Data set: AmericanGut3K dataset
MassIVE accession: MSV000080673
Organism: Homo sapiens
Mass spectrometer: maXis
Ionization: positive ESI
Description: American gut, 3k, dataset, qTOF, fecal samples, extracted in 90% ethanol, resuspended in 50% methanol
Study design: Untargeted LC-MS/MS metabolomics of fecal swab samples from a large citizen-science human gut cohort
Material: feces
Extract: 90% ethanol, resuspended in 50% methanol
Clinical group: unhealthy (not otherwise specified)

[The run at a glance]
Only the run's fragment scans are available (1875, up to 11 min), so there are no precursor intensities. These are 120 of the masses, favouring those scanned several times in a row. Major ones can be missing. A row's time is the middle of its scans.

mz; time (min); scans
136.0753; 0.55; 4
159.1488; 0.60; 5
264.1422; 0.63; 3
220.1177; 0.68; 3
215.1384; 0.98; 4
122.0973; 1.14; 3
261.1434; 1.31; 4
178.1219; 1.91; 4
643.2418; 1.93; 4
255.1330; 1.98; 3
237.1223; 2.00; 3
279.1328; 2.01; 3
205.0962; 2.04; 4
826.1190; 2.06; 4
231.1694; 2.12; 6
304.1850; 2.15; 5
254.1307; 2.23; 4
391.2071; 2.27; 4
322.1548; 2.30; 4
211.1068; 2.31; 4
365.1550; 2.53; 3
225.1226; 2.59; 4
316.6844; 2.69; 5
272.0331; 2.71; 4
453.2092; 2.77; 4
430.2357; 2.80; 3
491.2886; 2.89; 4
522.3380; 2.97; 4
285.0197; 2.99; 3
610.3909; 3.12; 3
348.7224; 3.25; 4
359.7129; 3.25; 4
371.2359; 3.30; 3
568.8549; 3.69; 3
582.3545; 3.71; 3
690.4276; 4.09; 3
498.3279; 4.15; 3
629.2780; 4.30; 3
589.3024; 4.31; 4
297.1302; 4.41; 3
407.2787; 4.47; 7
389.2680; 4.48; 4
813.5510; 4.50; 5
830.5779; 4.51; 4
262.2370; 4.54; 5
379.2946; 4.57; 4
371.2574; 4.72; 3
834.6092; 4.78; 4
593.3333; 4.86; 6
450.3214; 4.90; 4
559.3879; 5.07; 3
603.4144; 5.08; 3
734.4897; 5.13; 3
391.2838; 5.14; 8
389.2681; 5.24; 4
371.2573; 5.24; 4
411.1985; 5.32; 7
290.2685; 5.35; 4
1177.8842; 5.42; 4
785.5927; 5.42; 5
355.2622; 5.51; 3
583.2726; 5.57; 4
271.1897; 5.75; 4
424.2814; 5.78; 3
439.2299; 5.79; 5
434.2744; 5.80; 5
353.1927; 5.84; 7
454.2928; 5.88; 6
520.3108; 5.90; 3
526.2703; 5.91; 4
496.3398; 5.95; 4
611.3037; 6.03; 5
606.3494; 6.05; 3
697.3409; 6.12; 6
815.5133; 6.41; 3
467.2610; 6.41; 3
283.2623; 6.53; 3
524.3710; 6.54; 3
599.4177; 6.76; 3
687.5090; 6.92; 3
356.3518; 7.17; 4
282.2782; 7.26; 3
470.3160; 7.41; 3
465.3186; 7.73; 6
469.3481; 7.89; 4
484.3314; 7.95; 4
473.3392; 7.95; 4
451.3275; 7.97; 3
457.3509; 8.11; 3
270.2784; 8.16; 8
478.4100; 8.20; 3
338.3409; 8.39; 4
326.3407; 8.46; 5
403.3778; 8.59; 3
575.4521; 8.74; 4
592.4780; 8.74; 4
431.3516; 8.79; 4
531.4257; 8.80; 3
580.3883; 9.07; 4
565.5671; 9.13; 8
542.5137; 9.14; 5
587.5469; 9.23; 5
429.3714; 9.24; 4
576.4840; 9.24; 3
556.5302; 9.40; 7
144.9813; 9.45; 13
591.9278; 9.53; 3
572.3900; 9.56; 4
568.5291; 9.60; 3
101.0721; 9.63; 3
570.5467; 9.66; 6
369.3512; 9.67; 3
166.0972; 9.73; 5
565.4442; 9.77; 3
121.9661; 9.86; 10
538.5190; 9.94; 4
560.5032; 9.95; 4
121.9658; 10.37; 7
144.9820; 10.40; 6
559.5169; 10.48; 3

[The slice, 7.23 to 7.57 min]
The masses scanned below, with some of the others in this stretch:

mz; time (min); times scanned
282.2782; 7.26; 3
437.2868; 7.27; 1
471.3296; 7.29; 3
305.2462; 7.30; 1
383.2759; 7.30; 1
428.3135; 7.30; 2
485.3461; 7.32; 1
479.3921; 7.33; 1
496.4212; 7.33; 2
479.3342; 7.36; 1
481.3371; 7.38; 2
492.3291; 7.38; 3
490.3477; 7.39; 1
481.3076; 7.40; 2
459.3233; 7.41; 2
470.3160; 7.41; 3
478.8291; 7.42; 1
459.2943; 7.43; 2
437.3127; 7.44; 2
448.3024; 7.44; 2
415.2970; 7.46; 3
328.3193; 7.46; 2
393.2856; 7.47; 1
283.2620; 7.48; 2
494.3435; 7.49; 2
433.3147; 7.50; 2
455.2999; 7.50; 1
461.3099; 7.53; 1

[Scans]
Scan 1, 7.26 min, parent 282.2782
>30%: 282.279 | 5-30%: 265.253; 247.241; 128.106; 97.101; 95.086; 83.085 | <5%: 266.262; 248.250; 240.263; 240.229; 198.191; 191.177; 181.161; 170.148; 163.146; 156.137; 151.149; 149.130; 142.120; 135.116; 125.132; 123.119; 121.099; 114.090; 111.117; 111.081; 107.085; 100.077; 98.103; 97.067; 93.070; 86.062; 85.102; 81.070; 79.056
A weak lead: FA 18:1 amide, C18H35NO, [M+H]+.
Peak assignments: 282.279 = precursor; 265.253 = C18H33O+ (NH3 lost); 247.241 = C18H31+ (H2O + NH3 lost); 156.137 = C9H18NO+; 135.116 = C10H15+; 128.106 = C7H14NO+; 125.132 = C9H17+; 111.117 = C8H15+; 111.081 = C7H11O+; 107.085 = C8H11+; 97.101 = C7H13+; 95.086 = C7H11+; 93.070 = C7H9+; 83.085 = C6H11+; 81.070 = C6H9+

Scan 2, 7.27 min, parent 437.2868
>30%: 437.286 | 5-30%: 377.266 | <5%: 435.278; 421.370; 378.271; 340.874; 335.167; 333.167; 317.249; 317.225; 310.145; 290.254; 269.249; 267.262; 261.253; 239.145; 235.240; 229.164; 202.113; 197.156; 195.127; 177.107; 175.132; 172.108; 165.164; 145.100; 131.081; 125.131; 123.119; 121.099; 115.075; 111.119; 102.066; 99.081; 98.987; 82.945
Best ion formula, uncertain: C23H42NaO6+. A better scan would help confirm this.

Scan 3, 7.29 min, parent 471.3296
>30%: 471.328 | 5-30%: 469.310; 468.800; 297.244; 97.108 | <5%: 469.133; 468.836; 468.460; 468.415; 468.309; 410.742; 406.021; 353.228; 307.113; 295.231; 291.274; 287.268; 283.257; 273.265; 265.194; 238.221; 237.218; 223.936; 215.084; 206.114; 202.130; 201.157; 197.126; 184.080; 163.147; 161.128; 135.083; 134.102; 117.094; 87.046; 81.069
Best ion formula, uncertain: C26H47O7+.

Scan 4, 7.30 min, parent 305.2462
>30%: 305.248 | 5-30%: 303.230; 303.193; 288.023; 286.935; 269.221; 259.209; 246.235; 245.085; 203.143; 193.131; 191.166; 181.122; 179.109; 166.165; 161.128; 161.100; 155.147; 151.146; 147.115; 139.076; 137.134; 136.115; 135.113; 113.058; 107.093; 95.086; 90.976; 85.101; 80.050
Best ion formula, uncertain: C20H33O2+.

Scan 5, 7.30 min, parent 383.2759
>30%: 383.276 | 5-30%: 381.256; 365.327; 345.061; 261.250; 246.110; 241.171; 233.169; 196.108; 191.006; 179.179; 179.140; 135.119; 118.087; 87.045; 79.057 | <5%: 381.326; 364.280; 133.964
Best ion formula, uncertain: C22H39O5+. A better scan would help confirm this.

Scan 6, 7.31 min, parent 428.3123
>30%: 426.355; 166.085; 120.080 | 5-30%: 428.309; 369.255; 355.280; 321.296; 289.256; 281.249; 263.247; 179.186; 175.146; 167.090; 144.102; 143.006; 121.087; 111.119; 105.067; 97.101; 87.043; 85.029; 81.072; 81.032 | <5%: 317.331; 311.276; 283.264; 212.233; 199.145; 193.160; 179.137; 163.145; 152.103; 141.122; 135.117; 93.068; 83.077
Likely formula C27H41NO3 ([M+H]+, ion C27H42NO3+).
Peak assignments: 283.264 = C18H35O2+; 166.085 = C9H12NO2+; 144.102 = C7H14NO2+; 135.117 = C10H15+; 121.087 = C5H13O3+; 120.080 = C8H10N+; 97.101 = C7H13+; 87.043 = C4H7O2+; 85.029 = C4H5O2+; 81.032 = C5H5O+

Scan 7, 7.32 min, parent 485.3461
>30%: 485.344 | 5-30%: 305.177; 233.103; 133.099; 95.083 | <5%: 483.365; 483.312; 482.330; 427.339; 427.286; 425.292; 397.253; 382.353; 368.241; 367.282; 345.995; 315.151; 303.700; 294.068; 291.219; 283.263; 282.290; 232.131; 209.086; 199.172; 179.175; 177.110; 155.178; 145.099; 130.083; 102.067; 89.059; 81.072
Best ion formula, uncertain: C27H49O7+. A better scan would help confirm this.

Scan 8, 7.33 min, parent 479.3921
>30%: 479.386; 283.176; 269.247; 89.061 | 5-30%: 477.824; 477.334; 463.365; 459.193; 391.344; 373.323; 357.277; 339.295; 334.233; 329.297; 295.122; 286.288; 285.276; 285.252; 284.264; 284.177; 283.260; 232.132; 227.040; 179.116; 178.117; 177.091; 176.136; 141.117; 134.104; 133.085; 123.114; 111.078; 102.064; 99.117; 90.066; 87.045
Best ion formula, uncertain: C26H55O7+.

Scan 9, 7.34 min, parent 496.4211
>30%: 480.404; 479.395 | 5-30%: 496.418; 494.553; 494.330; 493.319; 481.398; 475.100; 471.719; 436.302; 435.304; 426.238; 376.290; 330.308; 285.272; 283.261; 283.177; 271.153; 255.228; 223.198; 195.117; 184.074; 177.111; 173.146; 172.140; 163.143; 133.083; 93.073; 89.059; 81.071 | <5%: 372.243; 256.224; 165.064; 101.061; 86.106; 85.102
Best ion formula, uncertain: C26H58NO7+. A better scan would help confirm this.

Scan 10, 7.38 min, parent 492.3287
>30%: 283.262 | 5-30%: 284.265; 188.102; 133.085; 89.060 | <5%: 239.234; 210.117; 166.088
Best ion formula, uncertain: C28H46NO6+. A better scan would help confirm this.
Peak assignments: 283.262 = C18H35O2+; 239.234 = C16H31O+

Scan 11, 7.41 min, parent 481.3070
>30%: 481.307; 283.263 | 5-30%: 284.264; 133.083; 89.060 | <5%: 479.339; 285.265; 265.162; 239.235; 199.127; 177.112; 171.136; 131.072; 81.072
Best ion formula, uncertain: C29H46KO3+. This ion alone may not settle the call.
Peak assignments: 481.307 = precursor; 283.263 = C18H35O2+; 239.235 = C16H31O+

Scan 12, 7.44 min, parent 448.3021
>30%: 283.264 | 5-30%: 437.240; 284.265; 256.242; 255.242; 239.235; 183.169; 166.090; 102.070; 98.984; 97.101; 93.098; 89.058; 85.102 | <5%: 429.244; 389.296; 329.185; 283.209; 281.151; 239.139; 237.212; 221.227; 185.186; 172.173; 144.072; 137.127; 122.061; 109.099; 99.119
Best ion formula, uncertain: C26H42NO5+. A better scan would help confirm this.
Peak assignments: 283.264 = C18H35O2+; 239.235 = C16H31O+; 221.227 = C16H29+; 97.101 = C7H13+; 85.102 = C6H13+

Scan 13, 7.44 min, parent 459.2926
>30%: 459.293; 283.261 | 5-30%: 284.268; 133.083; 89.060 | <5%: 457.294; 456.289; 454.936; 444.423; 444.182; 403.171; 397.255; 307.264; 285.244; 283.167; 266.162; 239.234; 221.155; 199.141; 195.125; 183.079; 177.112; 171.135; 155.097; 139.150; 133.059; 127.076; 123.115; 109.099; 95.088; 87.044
Best ion formula, uncertain: C24H43O8+. A better scan would help confirm this.
Peak assignments: 459.293 = precursor; 397.255 = C22H37O6+ (C2H6O2 lost); 307.264 = C20H35O2+; 283.261 = C18H35O2+; 221.155 = C14H21O2+; 183.079 = C13H11O+; 89.060 = C4H9O2+; 87.044 = C4H7O2+

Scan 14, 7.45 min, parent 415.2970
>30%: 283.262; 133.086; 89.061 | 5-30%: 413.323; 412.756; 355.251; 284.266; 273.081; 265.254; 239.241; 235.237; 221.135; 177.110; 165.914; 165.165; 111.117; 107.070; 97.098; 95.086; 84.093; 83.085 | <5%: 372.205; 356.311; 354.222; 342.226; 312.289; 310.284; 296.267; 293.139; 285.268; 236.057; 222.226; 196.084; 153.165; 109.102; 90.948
Fragments with one fitting formula: 111.117 C8H15+, 107.070 C4H11O3+, 95.086 C7H11+, 89.061 C4H9O2+, 83.085 C6H11+.

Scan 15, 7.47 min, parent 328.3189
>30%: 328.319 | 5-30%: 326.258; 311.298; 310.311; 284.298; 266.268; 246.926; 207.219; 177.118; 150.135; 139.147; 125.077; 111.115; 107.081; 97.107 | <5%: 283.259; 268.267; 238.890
The ion is C20H42NO2+.

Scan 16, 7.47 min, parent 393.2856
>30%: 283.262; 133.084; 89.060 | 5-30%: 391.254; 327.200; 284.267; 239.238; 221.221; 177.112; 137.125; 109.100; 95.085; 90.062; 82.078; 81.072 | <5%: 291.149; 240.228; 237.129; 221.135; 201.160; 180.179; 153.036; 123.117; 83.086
Fragments with one fitting formula: 95.085 C7H11+, 89.060 C4H9O2+.

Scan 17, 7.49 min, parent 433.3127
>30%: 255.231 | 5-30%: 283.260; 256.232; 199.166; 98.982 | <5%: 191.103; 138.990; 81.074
Best ion formula, uncertain: C26H42NO4+. The selected precursor is its M+1 isotope peak.

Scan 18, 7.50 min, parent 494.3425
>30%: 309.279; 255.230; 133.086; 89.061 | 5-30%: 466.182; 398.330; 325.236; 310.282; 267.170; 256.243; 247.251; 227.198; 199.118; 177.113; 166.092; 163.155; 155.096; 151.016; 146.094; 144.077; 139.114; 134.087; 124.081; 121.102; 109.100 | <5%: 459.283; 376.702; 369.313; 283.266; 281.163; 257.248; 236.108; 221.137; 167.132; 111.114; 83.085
Best ion formula, uncertain: C28H48NO6+. A better scan would help confirm this.
Peak assignments: 369.313 = C26H41O+; 325.236 = C19H33O4+; 309.279 = C20H37O2+; 255.230 = C16H31O2+; 236.108 = C16H14NO+; 109.100 = C8H13+

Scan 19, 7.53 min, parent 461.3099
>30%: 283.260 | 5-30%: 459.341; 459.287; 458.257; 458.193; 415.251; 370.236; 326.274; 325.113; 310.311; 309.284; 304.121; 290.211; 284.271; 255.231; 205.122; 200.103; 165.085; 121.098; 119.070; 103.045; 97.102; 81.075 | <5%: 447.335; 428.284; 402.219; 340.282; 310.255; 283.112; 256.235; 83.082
Best ion formula, uncertain: C24H45O8+.
Peak assignments: 283.260 = C18H35O2+; 255.231 = C16H31O2+; 205.122 = C13H17O2+; 119.070 = C5H11O3+; 97.102 = C7H13+

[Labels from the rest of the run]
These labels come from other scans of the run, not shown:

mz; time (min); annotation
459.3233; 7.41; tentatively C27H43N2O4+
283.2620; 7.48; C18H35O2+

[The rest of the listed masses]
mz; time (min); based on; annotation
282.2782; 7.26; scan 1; tentatively FA 18:1 amide, C18H35NO [M+H]+, usually a lab contaminant
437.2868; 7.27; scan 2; tentatively C23H42NaO6+
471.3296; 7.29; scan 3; tentatively C26H47O7+
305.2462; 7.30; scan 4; tentatively C20H33O2+
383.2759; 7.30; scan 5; tentatively C22H39O5+
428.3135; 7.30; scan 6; probably C27H41NO3 [M+H]+
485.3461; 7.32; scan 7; tentatively C27H49O7+
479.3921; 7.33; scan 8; tentatively C26H55O7+
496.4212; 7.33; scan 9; tentatively C26H58NO7+
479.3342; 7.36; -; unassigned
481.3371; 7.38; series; likely a PEG-type polymer or detergent, in a series with steps of C2H4O
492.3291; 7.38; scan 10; tentatively C28H46NO6+
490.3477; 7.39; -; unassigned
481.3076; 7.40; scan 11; tentatively C29H46KO3+
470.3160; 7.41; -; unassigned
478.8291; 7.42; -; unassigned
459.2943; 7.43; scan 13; tentatively C24H43O8+
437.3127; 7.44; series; likely a PEG-type polymer or detergent, in a series with steps of C2H4O
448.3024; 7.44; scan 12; tentatively C26H42NO5+
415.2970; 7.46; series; likely a PEG-type polymer or detergent, in a series with steps of C2H4O
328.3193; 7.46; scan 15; probably C20H42NO2+
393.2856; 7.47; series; likely a PEG-type polymer or detergent, in a series with steps of C2H4O
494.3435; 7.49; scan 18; tentatively C28H48NO6+
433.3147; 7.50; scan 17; perhaps an isotope peak of C26H42NO4+
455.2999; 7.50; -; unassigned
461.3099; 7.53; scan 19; tentatively C24H45O8+